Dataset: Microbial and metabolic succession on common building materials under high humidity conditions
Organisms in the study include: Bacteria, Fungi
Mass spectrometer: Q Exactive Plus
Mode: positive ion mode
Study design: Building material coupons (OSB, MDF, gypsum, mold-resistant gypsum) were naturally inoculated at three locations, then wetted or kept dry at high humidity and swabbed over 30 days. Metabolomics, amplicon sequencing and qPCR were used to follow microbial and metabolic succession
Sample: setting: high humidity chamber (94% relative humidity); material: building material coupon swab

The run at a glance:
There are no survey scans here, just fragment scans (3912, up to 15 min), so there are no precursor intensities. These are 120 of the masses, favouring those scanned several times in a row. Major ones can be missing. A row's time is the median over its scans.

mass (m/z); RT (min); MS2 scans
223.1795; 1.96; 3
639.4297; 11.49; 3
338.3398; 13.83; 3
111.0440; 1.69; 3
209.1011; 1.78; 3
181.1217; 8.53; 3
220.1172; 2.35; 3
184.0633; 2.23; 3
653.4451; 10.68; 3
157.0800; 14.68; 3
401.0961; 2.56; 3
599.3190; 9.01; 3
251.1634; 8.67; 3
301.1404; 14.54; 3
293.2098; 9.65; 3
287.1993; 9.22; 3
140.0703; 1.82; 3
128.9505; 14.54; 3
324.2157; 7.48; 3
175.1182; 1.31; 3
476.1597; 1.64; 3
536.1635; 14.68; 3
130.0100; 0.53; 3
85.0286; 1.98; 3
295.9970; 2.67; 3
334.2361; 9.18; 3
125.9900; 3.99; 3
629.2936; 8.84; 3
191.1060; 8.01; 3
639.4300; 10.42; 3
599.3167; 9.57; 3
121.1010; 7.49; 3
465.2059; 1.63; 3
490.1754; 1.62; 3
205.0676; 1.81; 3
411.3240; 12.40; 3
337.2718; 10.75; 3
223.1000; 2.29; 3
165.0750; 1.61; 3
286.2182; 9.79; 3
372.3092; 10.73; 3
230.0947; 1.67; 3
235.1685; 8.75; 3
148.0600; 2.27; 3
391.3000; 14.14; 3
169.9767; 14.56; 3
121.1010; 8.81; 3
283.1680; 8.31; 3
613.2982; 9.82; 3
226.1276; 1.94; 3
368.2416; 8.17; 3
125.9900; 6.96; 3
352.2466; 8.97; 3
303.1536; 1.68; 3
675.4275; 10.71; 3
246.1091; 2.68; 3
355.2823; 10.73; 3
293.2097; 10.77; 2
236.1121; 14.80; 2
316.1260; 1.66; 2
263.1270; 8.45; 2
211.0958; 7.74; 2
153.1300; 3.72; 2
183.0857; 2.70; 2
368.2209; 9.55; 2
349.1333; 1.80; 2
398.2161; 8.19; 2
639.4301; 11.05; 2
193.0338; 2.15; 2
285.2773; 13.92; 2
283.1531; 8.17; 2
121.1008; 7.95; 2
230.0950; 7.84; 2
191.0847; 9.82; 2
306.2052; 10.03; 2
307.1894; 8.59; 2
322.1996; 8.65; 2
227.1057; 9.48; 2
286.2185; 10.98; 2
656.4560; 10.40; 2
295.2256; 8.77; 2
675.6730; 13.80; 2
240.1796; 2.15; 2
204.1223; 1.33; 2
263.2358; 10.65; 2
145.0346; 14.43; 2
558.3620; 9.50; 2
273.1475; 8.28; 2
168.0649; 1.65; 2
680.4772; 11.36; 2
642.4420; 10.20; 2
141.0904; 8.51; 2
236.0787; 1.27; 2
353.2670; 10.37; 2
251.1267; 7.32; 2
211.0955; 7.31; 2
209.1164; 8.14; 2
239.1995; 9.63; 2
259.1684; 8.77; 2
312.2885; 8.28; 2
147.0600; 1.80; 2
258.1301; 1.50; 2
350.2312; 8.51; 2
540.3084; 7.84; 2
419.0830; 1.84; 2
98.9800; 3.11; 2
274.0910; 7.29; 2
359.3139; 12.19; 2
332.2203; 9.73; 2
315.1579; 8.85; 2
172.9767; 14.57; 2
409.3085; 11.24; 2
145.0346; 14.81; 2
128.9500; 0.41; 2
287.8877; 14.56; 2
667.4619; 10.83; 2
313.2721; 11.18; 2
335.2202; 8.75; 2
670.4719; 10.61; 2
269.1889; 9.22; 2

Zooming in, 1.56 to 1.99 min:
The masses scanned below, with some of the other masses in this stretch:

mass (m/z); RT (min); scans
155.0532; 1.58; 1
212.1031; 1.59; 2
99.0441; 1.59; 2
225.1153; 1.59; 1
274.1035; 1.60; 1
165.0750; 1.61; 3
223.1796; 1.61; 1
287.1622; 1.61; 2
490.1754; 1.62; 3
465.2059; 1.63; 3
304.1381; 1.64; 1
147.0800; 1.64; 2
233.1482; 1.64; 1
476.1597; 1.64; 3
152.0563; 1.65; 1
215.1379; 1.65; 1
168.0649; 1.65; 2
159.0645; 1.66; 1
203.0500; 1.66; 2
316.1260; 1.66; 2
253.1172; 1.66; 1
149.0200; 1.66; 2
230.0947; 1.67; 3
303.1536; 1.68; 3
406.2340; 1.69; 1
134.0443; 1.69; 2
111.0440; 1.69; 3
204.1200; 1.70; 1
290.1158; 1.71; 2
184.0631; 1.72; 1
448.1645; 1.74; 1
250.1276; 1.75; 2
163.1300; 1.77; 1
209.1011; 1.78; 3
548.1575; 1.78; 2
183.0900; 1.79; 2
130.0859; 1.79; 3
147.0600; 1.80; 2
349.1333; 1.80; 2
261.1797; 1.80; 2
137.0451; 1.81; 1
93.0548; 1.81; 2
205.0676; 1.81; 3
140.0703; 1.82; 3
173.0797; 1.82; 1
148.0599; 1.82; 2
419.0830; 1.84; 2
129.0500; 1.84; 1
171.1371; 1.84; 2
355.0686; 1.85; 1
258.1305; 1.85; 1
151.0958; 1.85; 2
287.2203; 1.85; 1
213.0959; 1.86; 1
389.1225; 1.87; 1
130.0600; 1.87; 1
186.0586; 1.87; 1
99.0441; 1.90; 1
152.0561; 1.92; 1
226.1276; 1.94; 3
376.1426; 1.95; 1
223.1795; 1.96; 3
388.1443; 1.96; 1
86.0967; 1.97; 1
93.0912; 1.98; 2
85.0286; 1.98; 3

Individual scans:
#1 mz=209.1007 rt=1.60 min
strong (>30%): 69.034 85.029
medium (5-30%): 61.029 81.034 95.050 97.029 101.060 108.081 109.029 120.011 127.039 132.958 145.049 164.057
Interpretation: C8H17O6+; most likely C8H16O6 as [M+H]+. No structure assigned.
Peak formulas, by exact mass: 61.029 = C2H5O2+; 69.034 = C4H5O+; 81.034 = C5H5O+; 85.029 = C4H5O2+; 95.050 = C6H7O+; 97.029 = C5H5O2+; 101.060 = C5H9O2+; 109.029 = C6H5O2+; 127.039 = C6H7O3+; 145.049 = C6H9O4+

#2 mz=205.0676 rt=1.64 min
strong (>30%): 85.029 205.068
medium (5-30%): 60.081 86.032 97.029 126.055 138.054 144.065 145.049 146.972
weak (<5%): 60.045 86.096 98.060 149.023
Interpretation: Likely Mannitol, OCC(O)C(O)C(O)C(O)CO or a close isomer (C6H14O6, [M+Na]+). Class: Organooxygen compounds.
Peak formulas, by exact mass: 85.029 = C4H5O2+; 97.029 = C5H5O2+; 145.049 = C6H9O4+; 205.068 = C6H14NaO6+ precursor

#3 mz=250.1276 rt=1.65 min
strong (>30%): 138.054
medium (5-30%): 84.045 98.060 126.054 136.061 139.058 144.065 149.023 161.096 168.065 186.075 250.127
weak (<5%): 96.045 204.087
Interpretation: [M+H]+ of C10H19NO6; best candidate, uncertain: CCOC1OC(CO)C(O)C(O)C1NC(C)=O. Class: Organooxygen compounds.
Structure candidates for C10H19NO6 [M+H]+, most likely first: CCOC1OC(CO)C(O)C(O)C1NC(C)=O: 65%; not listed: 35%
Peak formulas, by exact mass: 84.045 = C4H6NO+; 96.045 = C5H6NO+; 98.060 = C5H8NO+; 126.054 = C6H8NO2+; 138.054 = C7H8NO2+; 144.065 = C6H10NO3+; 168.065 = C8H10NO3+; 186.075 = C8H12NO4+; 204.087 = C8H14NO5+; 250.127 = C10H20NO6+ precursor

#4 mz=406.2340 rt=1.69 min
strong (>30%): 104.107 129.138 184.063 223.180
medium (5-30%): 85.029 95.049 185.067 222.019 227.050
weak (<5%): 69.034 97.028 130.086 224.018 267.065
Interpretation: By mass alone: 129.138 C7H17N2+, 104.107 C5H14NO+, 95.049 C6H7O+, 85.029 C4H5O2+.

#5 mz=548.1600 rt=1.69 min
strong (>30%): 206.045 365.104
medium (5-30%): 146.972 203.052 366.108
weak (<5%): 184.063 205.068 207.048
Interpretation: Formula candidates: C21H31N3O12P+ 0.08.

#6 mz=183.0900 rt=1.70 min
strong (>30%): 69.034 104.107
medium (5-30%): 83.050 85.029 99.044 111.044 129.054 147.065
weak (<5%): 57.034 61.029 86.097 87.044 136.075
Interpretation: By mass alone: 129.054 C6H9O3+, 111.044 C6H7O2+, 104.107 C5H14NO+.

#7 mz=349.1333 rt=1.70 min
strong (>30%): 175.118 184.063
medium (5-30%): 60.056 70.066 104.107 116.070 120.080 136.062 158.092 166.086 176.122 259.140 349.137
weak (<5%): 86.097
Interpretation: Ion formula probably C12H21N4O8+. A better scan would help confirm this.
Structure candidates for C12H20N4O8 [M+H]+, most likely first: N=C(N)NCCCC(NC(=O)C(O)(CC(=O)O)CC(=O)O)C(=O)O: 11%; not listed: 89%
Peak formulas, by exact mass: 70.066 = C4H8N+; 86.097 = C5H12N+; 104.107 = C5H14NO+; 116.070 = C5H10NO2+; 120.080 = C8H10N+; 158.092 = C6H12N3O2+; 166.086 = C9H12NO2+; 175.118 = C6H15N4O2+; 184.063 = C11H8N2O+•; 259.140 = C10H19N4O4+; 349.137 = C12H21N4O8+ precursor

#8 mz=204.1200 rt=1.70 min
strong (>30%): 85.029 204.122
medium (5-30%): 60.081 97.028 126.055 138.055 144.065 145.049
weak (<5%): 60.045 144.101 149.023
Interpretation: The ion is C9H18NO4+.
Peak formulas, by exact mass: 60.045 = C2H6NO+; 60.081 = C3H10N+; 85.029 = C4H5O2+; 97.028 = C5H5O2+; 126.055 = C6H8NO2+; 138.055 = C7H8NO2+; 144.065 = C6H10NO3+; 144.101 = C7H14NO2+; 145.049 = C6H9O4+; 204.122 = C9H18NO4+ precursor

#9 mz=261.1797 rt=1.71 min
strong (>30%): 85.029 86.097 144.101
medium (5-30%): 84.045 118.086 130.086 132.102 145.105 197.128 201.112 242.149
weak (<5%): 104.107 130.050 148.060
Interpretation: The ion is C12H25N2O4+.
Peak formulas, by exact mass: 84.045 = C4H6NO+; 85.029 = C4H5O2+; 86.097 = C5H12N+; 118.086 = C5H12NO2+; 130.086 = C6H12NO2+; 132.102 = C6H14NO2+; 144.101 = C7H14NO2+; 148.060 = C5H10NO4+; 197.128 = C10H17N2O2+; 201.112 = C10H17O4+

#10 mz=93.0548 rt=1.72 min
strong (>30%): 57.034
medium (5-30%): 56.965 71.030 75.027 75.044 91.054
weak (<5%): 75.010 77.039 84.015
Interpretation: [M+H]+ of C3H8O3; best candidate, uncertain: Glycerol, OCC(O)CO. Class: Organooxygen compounds. A better scan would help confirm this.
Structure candidates for C3H8O3 [M+H]+, most likely first: Glycerol, OCC(O)CO: 63%; propane-1,1,2-triol, CC(O)C(O)O: 7%; propane-1,2,2-triol, CC(O)(O)CO: 3%; not listed: 27%
Peak formulas, by exact mass: 57.034 = C3H5O+; 75.044 = C3H7O2+

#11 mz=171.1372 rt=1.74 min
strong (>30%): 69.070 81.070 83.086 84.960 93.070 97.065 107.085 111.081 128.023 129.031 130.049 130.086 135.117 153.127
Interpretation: Neutral losses: H2O to 153.127, 2 H2O to 135.117. By mass alone: 153.127 C10H17O+, 111.081 C7H11O+, 97.065 C6H9O+, 83.086 C6H11+, 81.070 C6H9+, 69.070 C5H9+.

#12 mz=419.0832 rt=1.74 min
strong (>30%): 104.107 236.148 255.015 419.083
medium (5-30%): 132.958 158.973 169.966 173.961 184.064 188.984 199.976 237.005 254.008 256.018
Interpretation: By mass alone: 104.107 C5H14NO+. Formula candidates: C12H20N4NaO9S+ 0.13.

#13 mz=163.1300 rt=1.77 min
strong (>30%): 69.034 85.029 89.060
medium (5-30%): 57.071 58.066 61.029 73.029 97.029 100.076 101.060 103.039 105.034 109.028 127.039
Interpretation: By mass alone: 89.060 C4H9O2+.

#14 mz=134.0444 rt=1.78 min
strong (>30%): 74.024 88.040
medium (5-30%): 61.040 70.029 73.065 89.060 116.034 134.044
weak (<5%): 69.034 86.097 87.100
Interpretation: The ion is C4H8NO4+. Class: Carboxylic acids and derivatives.
Peak formulas, by exact mass: 70.029 = C3H4NO+; 74.024 = C2H4NO2+; 88.040 = C3H6NO2+; 116.034 = C4H6NO3+; 134.044 = C4H8NO4+ precursor

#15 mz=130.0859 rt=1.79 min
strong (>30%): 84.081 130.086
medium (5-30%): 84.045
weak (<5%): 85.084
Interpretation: [M+H]+ of C6H11NO2; best candidate, uncertain: Pipecolic acid, O=C(O)C1CCCCN1. Class: Carboxylic acids and derivatives.
Structure candidates for C6H11NO2 [M+H]+, most likely first: Pipecolic acid, O=C(O)C1CCCCN1: 70%; not listed: 30%
Peak formulas, by exact mass: 84.045 = C4H6NO+; 84.081 = C5H10N+; 130.086 = C6H12NO2+ precursor

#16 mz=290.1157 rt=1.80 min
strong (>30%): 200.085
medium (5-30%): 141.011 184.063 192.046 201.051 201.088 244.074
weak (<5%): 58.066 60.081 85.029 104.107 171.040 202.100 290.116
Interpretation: Neutral losses: C2H6O to 244.074. Formula candidates: C11H20N3O4S+ 0.46.

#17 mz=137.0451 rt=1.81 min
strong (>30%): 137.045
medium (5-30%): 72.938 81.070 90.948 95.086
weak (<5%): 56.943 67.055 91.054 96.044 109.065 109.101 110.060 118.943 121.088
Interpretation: The ion is C5H5N4O+.

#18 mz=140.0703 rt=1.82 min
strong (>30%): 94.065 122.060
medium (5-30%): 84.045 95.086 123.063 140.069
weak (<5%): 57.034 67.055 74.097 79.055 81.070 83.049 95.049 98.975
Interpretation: C7H10NO2+; most likely C7H9NO2 as [M+H]+. No structure assigned.
Peak formulas, by exact mass: 79.055 = C6H7+; 84.045 = C4H6NO+; 94.065 = C6H8N+; 95.049 = C6H7O+; 122.060 = C7H8NO+; 140.069 = C7H10NO2+ precursor

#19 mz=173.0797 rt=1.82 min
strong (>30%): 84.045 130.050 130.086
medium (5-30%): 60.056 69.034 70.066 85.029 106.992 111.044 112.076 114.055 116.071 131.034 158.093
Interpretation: By mass alone: 130.050 C5H8NO3+, 116.071 C5H10NO2+, 114.055 C5H8NO2+, 112.076 C6H10NO+, 111.044 C6H7O2+, 85.029 C4H5O2+, 70.066 C4H8N+, 69.034 C4H5O+.

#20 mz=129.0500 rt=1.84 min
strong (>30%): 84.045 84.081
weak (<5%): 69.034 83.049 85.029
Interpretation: Not annotated.

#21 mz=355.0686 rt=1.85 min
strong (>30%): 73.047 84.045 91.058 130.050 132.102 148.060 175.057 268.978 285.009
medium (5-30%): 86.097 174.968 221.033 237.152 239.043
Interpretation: By mass alone: 132.102 C6H14NO2+, 130.050 C5H8NO3+, 86.097 C5H12N+, 84.045 C4H6NO+.

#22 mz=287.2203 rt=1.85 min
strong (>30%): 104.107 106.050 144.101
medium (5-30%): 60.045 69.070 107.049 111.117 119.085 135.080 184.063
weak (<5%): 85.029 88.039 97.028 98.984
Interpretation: The ion is C16H31O4+. A better scan would help confirm this. Some main peaks are unassigned, so the spectrum may be mixed.

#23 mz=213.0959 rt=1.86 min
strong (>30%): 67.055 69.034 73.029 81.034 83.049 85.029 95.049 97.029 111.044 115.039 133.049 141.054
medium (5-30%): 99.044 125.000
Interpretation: By mass alone: 111.044 C6H7O2+, 99.044 C5H7O2+, 97.029 C5H5O2+, 95.049 C6H7O+, 85.029 C4H5O2+, 83.049 C5H7O+, 81.034 C5H5O+, 73.029 C3H5O2+, 69.034 C4H5O+, 67.055 C5H7+.

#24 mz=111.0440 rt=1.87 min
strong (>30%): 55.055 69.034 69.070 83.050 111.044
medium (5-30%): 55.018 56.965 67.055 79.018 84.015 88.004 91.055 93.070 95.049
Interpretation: The ion is C6H7O2+. May be an in-source fragment.
Peak formulas, by exact mass: 55.018 = C3H3O+; 55.055 = C4H7+; 67.055 = C5H7+; 69.034 = C4H5O+; 79.018 = C5H3O+; 83.050 = C5H7O+; 111.044 = C6H7O2+ precursor

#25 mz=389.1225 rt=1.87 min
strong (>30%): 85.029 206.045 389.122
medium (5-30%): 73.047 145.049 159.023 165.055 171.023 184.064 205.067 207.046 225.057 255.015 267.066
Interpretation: By mass alone: 145.049 C6H9O4+, 85.029 C4H5O2+.

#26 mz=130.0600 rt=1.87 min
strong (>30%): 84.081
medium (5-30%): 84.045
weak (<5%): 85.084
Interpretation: Ion formula probably C4H8N3O2+. A better scan would help confirm this. Some main peaks are unassigned, so the spectrum may be mixed.

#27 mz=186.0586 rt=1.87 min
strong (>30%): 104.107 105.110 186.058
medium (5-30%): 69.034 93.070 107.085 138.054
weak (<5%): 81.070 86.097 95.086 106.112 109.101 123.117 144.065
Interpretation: By mass alone: 107.085 C8H11+, 93.070 C7H9+, 69.034 C4H5O+.

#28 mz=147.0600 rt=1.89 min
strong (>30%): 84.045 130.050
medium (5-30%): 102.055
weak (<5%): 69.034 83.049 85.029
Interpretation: By mass alone: 84.045 C4H6NO+.

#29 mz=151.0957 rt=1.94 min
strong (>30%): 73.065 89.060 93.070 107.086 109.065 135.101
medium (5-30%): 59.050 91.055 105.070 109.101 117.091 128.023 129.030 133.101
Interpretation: C6H15O4+; most likely C6H14O4 as [M+H]+. No structure assigned. Some main peaks are unassigned, so the spectrum may be mixed.

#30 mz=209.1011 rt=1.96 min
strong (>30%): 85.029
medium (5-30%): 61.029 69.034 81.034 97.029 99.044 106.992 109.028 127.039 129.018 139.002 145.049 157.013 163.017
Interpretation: C8H17O6+; most likely C8H16O6 as [M+H]+. No structure assigned. Class: Organooxygen compounds.
Peak formulas, by exact mass: 61.029 = C2H5O2+; 69.034 = C4H5O+; 81.034 = C5H5O+; 85.029 = C4H5O2+; 97.029 = C5H5O2+; 99.044 = C5H7O2+; 109.028 = C6H5O2+; 127.039 = C6H7O3+; 129.018 = C5H5O4+; 145.049 = C6H9O4+

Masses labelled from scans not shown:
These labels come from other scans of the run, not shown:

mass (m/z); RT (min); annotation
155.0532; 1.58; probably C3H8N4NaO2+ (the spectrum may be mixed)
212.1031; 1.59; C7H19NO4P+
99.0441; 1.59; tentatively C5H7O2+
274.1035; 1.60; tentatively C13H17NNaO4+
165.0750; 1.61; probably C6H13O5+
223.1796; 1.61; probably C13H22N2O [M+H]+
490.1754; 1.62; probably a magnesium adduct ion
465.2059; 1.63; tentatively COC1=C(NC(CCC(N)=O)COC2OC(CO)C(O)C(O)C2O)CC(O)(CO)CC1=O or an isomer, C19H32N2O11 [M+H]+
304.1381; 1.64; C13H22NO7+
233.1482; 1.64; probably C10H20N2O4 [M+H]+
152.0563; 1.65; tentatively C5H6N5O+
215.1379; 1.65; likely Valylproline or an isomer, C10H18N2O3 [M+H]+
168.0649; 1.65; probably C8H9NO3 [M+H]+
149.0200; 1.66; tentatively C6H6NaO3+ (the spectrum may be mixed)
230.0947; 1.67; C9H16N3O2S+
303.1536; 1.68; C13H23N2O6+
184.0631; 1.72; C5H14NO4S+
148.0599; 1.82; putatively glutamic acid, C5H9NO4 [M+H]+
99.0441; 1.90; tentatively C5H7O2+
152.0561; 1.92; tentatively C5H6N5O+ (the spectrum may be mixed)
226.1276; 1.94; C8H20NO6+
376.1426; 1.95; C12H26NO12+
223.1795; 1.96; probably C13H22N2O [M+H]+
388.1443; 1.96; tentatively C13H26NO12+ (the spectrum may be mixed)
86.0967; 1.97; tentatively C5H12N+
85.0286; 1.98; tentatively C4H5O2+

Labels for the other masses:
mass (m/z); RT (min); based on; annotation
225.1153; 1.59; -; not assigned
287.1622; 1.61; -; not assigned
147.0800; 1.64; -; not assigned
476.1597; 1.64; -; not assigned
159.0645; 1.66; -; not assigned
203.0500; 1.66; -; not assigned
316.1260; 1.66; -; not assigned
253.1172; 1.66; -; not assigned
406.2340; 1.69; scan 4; not assigned
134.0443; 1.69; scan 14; C4H8NO4+
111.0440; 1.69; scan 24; C6H7O2+
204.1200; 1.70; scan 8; C9H18NO4+
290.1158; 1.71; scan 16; not assigned
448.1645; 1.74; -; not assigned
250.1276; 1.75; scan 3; tentatively CCOC1OC(CO)C(O)C(O)C1NC(C)=O, C10H19NO6 [M+H]+
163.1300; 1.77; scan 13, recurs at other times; not assigned (perhaps background, or a peak's tail)
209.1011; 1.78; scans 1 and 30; probably C8H16O6 [M+H]+
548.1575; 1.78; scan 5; not assigned
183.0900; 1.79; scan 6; not assigned
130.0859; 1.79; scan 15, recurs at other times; tentatively Pipecolic acid, C6H11NO2 [M+H]+ (perhaps background, or a peak's tail)
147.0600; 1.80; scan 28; not assigned
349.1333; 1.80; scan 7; tentatively C12H21N4O8+
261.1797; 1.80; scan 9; C12H25N2O4+
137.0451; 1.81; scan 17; probably C5H5N4O+
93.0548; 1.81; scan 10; tentatively Glycerol, C3H8O3 [M+H]+
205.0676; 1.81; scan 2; likely Mannitol or an isomer, C6H14O6 [M+Na]+
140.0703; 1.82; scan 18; probably C7H9NO2 [M+H]+
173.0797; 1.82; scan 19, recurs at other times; not assigned (perhaps background, or a peak's tail)
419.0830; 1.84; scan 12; not assigned
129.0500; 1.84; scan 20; not assigned
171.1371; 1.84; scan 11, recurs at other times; not assigned (perhaps background, or a peak's tail)
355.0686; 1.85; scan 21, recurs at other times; not assigned (perhaps background, or a peak's tail)
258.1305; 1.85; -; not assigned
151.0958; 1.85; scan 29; probably C6H14O4 [M+H]+ (the spectrum may be mixed)
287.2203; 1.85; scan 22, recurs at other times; probably C16H31O4+ (the spectrum may be mixed) (perhaps background, or a peak's tail)
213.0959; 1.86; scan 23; not assigned
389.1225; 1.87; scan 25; not assigned
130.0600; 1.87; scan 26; tentatively C4H8N3O2+ (the spectrum may be mixed)
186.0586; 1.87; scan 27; not assigned
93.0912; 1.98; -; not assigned